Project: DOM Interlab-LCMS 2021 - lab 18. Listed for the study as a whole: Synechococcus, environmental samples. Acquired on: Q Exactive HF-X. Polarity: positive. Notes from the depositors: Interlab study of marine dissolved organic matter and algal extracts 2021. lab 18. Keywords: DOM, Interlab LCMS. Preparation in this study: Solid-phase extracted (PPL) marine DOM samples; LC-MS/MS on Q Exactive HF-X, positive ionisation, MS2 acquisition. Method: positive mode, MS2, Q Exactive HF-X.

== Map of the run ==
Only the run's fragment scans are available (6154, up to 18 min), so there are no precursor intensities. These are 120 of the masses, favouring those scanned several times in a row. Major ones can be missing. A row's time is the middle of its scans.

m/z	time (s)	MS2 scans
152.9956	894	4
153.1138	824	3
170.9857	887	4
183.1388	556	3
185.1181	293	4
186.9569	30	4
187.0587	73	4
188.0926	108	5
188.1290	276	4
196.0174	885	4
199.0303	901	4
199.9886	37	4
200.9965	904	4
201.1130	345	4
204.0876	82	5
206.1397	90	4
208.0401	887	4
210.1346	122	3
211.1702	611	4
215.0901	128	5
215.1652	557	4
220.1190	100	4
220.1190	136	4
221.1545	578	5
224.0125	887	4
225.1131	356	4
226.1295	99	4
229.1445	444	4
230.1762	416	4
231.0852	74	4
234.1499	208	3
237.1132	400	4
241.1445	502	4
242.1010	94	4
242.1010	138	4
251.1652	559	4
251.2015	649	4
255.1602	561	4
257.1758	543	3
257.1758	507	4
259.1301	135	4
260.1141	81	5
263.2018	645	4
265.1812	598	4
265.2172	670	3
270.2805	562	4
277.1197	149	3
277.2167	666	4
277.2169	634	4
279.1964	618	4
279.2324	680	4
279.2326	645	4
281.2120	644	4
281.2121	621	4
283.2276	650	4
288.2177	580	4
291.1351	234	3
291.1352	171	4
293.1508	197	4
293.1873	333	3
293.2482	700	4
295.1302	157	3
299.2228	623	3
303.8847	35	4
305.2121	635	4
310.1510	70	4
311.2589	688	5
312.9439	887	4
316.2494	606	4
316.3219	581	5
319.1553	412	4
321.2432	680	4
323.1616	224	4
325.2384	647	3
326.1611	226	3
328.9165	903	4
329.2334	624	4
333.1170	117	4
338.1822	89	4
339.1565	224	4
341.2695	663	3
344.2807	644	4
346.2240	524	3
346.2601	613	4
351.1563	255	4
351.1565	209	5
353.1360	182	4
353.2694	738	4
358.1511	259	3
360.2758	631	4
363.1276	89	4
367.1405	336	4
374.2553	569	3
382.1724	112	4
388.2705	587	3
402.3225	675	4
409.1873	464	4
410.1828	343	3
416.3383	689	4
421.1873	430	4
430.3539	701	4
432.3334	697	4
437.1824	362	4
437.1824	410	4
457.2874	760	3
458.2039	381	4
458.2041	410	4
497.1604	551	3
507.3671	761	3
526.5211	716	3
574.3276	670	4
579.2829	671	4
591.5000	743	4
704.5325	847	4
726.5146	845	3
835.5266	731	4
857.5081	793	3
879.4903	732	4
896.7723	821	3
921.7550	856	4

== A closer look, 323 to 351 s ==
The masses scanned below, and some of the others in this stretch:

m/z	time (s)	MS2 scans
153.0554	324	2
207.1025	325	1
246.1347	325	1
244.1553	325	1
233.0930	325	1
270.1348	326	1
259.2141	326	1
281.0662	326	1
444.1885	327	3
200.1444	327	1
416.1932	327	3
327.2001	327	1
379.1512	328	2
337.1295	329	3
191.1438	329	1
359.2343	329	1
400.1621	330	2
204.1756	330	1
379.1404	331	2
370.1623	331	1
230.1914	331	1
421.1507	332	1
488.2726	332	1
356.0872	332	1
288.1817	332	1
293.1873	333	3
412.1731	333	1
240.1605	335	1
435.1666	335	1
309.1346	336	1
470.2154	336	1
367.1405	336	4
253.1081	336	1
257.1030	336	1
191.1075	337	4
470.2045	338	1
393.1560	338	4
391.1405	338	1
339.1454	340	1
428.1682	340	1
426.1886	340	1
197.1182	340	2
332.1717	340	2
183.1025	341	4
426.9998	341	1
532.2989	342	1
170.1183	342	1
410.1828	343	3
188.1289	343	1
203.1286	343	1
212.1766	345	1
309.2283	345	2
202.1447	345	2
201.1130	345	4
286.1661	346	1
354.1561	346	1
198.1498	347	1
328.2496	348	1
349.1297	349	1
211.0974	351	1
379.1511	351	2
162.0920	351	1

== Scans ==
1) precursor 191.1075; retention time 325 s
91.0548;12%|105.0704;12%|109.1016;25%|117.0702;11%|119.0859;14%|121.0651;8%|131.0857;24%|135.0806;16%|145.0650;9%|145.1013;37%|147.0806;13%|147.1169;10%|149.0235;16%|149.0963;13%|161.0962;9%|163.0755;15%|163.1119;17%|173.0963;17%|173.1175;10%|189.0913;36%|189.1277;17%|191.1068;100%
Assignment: Peaks explained: 145.1013 C11H13+, 131.0857 C10H11+, 109.1016 C8H13+. Ion formula C12H15O2+; adduct and structure open. (p = 1.00)

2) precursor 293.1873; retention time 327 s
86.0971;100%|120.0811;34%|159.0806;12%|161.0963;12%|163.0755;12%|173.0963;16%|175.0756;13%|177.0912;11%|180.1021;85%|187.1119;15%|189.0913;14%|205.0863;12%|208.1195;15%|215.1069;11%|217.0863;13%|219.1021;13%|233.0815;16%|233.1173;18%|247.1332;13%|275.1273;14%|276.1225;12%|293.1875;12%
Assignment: Fragments: 180.1021 C10H14NO2+, 86.0971 C5H12N+. Tentatively COC(=O)C(Cc1ccccc1)NC(=O)C(N)CC(C)C or a related isomer (C16H24N2O3, [M+H]+). (p = 0.52).
Chance of each structure for C16H24N2O3 [M+H]+: 0.39 COC(=O)C(Cc1ccccc1)NC(=O)C(N)CC(C)C; 0.61 not listed

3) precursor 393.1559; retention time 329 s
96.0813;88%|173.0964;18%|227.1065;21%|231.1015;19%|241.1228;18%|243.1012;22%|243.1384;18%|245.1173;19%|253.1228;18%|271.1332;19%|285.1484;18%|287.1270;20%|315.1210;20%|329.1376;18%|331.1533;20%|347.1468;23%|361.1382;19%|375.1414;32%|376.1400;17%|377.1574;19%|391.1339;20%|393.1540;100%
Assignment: Assigned product ions: 331.1533 C19H23O5+, 287.1270 C17H19O4+, 243.1012 C15H15O3+, 227.1065 C15H15O2+. Ion C20H25O8+, likely [M+H]+ of C20H24O8; structure open. (p = 0.86)

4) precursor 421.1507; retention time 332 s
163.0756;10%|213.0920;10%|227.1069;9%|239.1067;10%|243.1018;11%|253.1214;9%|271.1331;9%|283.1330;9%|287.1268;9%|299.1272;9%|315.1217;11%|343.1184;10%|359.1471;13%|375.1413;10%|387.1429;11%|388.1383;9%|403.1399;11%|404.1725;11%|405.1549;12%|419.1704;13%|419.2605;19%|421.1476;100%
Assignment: Fragment formulas: 403.1399 C21H23O8+, 315.1217 C18H19O5+, 243.1018 C15H15O3+. Ion formula C21H25O9+; adduct and structure open. (p = 0.93)

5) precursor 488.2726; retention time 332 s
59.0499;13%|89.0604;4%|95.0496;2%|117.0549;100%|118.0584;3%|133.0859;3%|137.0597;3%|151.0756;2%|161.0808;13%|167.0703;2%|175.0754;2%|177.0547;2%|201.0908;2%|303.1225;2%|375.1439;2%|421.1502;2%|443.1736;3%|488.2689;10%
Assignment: Fragment formulas: 161.0808 C7H13O4+, 117.0549 C5H9O3+, 89.0604 C4H9O2+, 59.0499 C3H7O+. Ion C20H42NO12+, likely [M+NH4]+ of C20H38O12; structure open. (p = 0.89). Class: Carboxylic acids and derivatives.
Chance of each structure for C20H38O12 [M+NH4]+: 0.46 COC(=O)COCCOCCOCCOCCOCCOCCOCCOCC(=O)OC; 0.08 O=C(O)CCOCCOCCOCCOCCOCCOCCOCCOCCC(=O)O; 0.46 not listed

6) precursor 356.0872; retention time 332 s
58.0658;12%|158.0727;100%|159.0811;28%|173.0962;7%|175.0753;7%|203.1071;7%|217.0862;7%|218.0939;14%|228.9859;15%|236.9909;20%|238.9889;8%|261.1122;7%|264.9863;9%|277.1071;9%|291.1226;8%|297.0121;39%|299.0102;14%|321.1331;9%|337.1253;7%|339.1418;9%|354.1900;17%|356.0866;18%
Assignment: Likely calcium adduct ion: CaC11H21N2O7Na+. (p = 0.62)

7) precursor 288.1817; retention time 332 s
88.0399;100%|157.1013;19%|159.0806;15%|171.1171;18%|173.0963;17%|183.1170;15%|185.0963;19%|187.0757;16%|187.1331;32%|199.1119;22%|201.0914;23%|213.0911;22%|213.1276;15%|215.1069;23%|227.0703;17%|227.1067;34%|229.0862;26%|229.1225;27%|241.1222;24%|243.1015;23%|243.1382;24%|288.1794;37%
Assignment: Assigned ions: 199.1119 C14H15O+, 187.1331 C10H19O3+, 185.0963 C13H13O+, 88.0399 C3H6NO2+. Ion C14H26NO5+, likely [M+H]+ of C14H25NO5; structure open.

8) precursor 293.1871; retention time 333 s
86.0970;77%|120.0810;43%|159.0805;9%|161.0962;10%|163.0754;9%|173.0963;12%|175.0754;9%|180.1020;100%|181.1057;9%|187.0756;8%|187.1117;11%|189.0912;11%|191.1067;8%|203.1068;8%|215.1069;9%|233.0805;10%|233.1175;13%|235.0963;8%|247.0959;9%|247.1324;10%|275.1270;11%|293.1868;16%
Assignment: Assigned ions: 233.1175 C14H17O3+, 180.1020 C10H14NO2+, 120.0810 C8H10N+, 86.0970 C5H12N+. Tentatively COC(=O)C(Cc1ccccc1)NC(=O)C(N)CC(C)C or a related isomer (C16H24N2O3, [M+H]+). (p = 0.52).
Chance of each structure for C16H24N2O3 [M+H]+: 0.39 COC(=O)C(Cc1ccccc1)NC(=O)C(N)CC(C)C; 0.61 not listed

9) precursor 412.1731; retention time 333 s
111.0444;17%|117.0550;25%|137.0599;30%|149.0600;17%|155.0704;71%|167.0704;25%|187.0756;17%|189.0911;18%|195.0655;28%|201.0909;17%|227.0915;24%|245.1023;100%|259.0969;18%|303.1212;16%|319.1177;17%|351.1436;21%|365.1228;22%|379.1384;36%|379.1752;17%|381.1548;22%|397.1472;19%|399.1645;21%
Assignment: Candidate ion formulas, none certain: C18H26N3O8+, score 0.29. Low-mass fragments fit 117.0550 C5H9O3+, 111.0444 C6H7O2+.

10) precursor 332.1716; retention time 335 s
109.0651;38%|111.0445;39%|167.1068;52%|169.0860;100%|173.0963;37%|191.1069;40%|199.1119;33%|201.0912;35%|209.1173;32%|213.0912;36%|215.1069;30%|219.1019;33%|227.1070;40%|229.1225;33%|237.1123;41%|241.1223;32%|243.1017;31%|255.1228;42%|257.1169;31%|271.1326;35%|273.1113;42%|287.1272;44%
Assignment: Fragments: 255.1228 C13H19O5+, 237.1123 C13H17O4+, 169.0860 C9H13O3+, 167.1068 C10H15O2+. Ion C15H26NO7+, likely [M+NH4]+ of C15H22O7; structure open. (p = 0.84)

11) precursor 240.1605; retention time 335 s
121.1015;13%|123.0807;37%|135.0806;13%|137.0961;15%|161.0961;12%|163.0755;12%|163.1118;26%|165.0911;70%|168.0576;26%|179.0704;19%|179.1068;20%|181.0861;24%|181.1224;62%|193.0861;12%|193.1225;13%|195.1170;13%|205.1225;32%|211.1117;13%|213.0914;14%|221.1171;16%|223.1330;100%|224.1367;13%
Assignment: Ion formula C13H22NO3+; adduct and structure open. (p = 1.00)

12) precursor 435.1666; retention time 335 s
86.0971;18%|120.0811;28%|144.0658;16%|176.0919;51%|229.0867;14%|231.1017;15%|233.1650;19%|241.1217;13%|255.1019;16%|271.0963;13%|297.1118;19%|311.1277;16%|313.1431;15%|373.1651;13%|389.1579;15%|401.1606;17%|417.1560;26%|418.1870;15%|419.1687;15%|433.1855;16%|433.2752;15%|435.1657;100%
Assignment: Precursor loses H2O to 417.1560, C6H12O6 to 255.1019. Low-mass fragments fit 144.0658 C6H10NO3+, 120.0811 C8H10N+, 86.0971 C5H12N+.

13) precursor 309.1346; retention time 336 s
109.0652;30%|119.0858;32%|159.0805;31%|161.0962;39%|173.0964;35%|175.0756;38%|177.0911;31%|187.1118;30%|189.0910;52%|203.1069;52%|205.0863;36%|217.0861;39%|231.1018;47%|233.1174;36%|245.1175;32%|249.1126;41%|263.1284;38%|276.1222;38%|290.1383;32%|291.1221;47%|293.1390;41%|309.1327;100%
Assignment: Fragments: 291.1221 C16H19O5+, 249.1126 C14H17O4+, 231.1018 C14H15O3+, 217.0861 C13H13O3+, 203.1069 C13H15O2+, 189.0910 C12H13O2+. Ion C16H21O6+, likely [M+H]+ of C16H20O6; structure open. (p = 0.92)

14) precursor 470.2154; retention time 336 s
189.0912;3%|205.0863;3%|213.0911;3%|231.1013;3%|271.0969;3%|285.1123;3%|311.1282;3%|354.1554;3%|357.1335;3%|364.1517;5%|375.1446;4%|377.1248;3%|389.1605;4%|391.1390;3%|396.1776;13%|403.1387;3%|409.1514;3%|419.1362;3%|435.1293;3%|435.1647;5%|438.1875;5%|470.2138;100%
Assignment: Candidate ion formulas, none certain: C21H32N3O9+, score 0.16. Precursor loses CH4O to 438.1875.

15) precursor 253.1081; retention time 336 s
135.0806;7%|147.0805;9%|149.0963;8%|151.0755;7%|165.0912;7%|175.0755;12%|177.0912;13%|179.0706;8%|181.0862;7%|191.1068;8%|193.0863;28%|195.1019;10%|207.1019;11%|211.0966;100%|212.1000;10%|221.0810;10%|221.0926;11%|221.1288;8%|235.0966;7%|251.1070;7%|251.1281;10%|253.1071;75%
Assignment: Assigned product ions: 211.0966 C11H15O4+, 193.0863 C11H13O3+, 177.0912 C11H13O2+, 175.0755 C11H11O2+. Ion formula C13H17O5+; adduct and structure open. (p = 1.00)

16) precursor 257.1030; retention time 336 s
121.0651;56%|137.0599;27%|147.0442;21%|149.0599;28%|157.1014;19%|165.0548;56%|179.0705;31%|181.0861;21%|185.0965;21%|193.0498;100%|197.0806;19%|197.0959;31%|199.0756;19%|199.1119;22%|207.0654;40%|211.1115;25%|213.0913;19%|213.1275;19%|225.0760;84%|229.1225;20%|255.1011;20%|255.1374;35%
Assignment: Assigned ions: 225.0760 C11H13O5+, 193.0498 C10H9O4+, 165.0548 C9H9O3+, 121.0651 C8H9O+. Ion C12H17O6+, likely [M+H]+ of C12H16O6; structure open. (p = 0.84)

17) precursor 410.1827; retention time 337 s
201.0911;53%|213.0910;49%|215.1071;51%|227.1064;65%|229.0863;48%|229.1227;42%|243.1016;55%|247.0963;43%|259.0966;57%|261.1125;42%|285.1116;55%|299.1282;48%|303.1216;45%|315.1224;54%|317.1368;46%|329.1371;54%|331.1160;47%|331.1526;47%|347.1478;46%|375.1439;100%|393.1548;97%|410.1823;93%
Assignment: Assigned product ions: 393.1548 C20H25O8+, 375.1439 C20H23O7+, 285.1116 C17H17O4+, 259.0966 C15H15O4+, 243.1016 C15H15O3+, 227.1064 C15H15O2+. Best ion formula, uncertain: C20H28NO8+. (p = 0.57)

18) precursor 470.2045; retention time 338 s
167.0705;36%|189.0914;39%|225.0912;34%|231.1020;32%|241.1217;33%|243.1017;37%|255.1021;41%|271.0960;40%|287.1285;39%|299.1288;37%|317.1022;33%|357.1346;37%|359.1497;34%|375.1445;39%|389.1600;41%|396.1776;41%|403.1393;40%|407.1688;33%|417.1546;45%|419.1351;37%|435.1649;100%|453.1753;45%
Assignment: Fragments: 453.1753 C22H29O10+, 435.1649 C22H27O9+, 417.1546 C22H25O8+. Best ion formula, uncertain: C22H32NO10+. (p = 0.82)

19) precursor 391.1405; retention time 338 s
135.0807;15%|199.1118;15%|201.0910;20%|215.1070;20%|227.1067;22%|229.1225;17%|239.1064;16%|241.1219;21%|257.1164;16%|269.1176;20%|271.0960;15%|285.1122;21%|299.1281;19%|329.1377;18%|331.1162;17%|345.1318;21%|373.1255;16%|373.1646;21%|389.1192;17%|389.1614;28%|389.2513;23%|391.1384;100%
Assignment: Fragment formulas: 285.1122 C17H17O4+, 241.1219 C16H17O2+, 227.1067 C15H15O2+. Ion formula C20H23O8+; adduct and structure open. (p = 0.95)

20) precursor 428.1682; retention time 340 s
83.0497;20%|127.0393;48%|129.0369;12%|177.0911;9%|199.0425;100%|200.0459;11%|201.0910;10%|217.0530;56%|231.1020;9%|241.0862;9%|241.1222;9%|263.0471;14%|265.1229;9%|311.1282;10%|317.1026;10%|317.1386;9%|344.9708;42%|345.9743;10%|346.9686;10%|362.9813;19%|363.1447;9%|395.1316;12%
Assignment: Low-mass fragments fit 83.0497 C5H7O+.

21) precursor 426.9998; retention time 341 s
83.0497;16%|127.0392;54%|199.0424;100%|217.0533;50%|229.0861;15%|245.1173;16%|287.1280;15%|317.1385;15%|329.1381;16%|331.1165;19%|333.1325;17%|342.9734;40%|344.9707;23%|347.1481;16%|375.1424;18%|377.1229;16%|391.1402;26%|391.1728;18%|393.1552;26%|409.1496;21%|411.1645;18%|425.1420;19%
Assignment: Low-mass fragments fit 83.0497 C5H7O+.

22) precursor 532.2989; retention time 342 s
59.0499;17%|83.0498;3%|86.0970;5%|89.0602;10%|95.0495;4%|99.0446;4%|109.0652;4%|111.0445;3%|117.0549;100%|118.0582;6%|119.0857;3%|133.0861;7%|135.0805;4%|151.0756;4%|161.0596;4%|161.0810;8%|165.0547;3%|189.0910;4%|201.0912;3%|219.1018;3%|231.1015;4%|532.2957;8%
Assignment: Candidate ion formulas, none certain: C22H46NO13+, score 0.64. If C22H46NO13+: assigned ions: 161.0810 C7H13O4+, 117.0549 C5H9O3+, 89.0602 C4H9O2+, 59.0499 C3H7O+.

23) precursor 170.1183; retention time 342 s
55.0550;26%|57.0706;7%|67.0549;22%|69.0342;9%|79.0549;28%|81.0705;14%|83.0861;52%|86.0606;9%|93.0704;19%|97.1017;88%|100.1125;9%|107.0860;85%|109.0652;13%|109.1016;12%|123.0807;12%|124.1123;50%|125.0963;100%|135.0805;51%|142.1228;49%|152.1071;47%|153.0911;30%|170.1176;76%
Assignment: Ion formula C9H16NO2+; adduct and structure open. (p = 1.00)

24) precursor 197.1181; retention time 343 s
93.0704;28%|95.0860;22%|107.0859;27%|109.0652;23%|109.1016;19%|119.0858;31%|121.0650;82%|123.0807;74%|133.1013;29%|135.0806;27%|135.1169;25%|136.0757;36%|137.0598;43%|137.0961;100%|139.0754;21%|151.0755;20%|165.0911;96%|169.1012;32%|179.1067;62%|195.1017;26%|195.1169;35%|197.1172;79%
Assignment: Assigned ions: 165.0911 C10H13O2+, 137.0961 C9H13O+, 123.0807 C8H11O+, 121.0650 C8H9O+. Ion formula C11H17O3+; adduct and structure open. (p = 1.00)

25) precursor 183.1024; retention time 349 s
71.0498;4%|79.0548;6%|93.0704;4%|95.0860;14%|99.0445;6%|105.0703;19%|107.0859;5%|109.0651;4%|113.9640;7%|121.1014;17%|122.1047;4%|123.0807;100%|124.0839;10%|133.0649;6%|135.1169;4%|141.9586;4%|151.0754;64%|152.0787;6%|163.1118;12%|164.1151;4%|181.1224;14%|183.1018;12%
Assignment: Assigned product ions: 151.0754 C9H11O2+, 123.0807 C8H11O+, 105.0703 C8H9+. Ion formula C10H15O3+; adduct and structure open. May be an in-source fragment. (p = 1.00)

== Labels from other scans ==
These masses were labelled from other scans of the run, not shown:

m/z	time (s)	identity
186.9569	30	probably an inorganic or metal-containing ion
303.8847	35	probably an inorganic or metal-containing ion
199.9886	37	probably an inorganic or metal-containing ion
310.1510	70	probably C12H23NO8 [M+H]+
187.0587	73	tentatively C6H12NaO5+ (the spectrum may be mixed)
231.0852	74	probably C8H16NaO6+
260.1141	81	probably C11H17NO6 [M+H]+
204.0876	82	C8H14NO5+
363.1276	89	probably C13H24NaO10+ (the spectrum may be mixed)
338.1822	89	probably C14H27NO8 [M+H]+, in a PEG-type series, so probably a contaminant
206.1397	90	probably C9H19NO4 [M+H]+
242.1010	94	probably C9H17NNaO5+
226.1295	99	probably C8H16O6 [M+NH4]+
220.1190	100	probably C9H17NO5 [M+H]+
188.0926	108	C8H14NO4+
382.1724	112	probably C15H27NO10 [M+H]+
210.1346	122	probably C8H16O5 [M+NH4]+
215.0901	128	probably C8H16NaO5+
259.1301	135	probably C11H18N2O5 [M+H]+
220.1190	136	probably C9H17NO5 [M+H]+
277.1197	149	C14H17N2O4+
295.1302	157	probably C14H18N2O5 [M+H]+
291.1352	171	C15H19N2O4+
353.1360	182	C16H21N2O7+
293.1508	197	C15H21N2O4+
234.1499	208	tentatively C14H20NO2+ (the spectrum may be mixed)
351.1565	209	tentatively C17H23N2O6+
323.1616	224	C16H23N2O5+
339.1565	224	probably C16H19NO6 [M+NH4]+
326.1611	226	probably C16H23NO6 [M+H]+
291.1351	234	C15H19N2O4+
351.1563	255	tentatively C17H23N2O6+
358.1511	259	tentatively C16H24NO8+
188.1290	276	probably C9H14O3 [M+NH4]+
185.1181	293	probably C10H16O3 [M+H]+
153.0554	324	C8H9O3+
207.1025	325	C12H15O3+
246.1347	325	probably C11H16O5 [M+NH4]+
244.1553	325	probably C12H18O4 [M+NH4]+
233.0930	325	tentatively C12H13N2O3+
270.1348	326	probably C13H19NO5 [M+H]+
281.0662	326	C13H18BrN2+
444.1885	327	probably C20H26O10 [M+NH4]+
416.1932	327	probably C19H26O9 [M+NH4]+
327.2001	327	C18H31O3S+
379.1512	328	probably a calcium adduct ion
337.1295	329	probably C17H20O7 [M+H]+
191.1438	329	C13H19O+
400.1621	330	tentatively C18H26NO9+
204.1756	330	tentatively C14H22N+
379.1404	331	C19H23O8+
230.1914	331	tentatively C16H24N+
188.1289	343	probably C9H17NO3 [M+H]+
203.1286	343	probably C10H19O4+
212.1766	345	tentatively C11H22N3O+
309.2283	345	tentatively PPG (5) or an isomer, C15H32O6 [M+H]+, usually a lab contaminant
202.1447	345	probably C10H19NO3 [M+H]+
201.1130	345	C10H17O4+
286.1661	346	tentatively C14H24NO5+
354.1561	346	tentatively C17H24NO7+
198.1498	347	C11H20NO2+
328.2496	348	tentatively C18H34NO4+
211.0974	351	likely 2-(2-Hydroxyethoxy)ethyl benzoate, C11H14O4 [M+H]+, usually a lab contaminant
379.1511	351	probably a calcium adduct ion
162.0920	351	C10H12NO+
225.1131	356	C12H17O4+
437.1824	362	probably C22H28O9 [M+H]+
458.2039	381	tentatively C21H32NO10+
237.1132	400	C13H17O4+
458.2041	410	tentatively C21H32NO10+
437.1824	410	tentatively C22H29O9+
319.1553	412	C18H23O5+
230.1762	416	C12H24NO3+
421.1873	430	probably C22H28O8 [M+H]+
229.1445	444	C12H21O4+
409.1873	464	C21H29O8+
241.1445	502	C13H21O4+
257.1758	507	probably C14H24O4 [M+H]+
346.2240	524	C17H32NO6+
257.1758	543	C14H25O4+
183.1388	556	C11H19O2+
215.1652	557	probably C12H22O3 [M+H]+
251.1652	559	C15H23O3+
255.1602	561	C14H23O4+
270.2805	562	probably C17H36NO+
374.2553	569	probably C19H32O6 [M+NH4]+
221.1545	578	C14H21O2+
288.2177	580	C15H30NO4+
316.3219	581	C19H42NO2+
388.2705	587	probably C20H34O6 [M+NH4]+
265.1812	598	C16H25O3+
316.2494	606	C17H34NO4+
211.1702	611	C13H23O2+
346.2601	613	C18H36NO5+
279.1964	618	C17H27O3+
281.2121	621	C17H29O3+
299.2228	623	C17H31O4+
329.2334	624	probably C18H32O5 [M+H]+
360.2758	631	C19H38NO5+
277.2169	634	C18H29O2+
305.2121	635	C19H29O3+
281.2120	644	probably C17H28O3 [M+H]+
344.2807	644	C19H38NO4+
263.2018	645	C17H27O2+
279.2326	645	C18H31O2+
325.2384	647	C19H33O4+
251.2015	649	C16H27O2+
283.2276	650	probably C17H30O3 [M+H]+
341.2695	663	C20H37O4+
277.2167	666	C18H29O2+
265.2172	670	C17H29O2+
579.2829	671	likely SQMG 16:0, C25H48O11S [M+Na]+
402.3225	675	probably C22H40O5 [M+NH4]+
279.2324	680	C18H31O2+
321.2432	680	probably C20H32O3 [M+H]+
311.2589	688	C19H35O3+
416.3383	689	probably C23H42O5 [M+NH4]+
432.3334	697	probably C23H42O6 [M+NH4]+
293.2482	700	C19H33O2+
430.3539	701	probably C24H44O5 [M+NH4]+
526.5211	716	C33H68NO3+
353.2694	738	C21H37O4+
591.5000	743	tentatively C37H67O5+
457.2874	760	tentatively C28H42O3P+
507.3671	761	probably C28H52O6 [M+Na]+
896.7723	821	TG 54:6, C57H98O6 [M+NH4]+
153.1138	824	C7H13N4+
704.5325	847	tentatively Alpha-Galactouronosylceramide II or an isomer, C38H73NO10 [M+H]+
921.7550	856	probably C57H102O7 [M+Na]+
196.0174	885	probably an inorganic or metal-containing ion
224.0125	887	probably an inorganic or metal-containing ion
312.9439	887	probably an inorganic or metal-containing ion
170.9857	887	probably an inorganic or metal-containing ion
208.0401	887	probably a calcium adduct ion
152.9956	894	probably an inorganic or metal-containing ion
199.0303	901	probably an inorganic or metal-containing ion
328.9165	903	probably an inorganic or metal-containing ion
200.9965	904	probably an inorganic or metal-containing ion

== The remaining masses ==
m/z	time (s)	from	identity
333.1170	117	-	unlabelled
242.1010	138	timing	probably [M+Na]+ of the molecule that gives 220.1190 (C9H17NO5)
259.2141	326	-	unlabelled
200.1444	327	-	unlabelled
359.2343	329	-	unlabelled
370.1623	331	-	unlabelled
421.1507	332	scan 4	C21H25O9+
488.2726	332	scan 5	probably C20H38O12 [M+NH4]+
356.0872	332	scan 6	probably a calcium adduct ion
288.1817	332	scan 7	probably C14H25NO5 [M+H]+
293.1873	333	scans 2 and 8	tentatively COC(=O)C(Cc1ccccc1)NC(=O)C(N)CC(C)C or an isomer, C16H24N2O3 [M+H]+
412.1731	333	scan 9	unlabelled
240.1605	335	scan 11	C13H22NO3+
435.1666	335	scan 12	unlabelled
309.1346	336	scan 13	probably C16H20O6 [M+H]+
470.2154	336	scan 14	unlabelled
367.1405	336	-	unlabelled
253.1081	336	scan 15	C13H17O5+
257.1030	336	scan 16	probably C12H16O6 [M+H]+
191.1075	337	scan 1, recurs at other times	C12H15O2+ (perhaps background, or a peak's tail)
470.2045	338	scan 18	tentatively C22H32NO10+
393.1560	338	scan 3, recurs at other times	probably C20H24O8 [M+H]+ (perhaps background, or a peak's tail)
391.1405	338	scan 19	C20H23O8+
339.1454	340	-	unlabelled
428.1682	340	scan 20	unlabelled
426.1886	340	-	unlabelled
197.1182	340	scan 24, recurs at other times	C11H17O3+ (perhaps background, or a peak's tail)
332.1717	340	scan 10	probably C15H22O7 [M+NH4]+
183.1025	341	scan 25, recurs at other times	C10H15O3+ (perhaps background, or a peak's tail)
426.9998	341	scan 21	unlabelled
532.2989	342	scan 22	unlabelled
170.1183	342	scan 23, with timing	probably [M+H-H2O]+ of the molecule that gives 188.1289 (C9H17NO3)
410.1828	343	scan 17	tentatively C20H28NO8+
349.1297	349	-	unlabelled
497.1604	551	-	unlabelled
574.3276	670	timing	probably [M+NH4]+ of the molecule that gives 579.2829 (likely SQMG 16:0)
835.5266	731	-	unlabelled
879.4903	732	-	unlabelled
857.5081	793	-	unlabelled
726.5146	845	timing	probably [M+Na]+ of the molecule that gives 704.5325 (tentatively Alpha-Galactouronosylceramide II or an isomer)

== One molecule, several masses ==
- At 136 s, 2 masses probably come from one molecule, C9H17NO5: 220.1190 [M+H]+ and 242.1010 [M+Na]+.
- At 343 s, 2 masses probably come from one molecule, C9H17NO3: 188.1289 [M+H]+ and 170.1183 [M+H-H2O]+.
- At 671 s, 2 masses probably come from one molecule, likely SQMG 16:0 (C25H48O11S): 579.2829 [M+Na]+ and 574.3276 [M+NH4]+.
- At 847 s, 2 masses probably come from one molecule, tentatively Alpha-Galactouronosylceramide II or an isomer (C38H73NO10): 704.5325 [M+H]+ and 726.5146 [M+Na]+.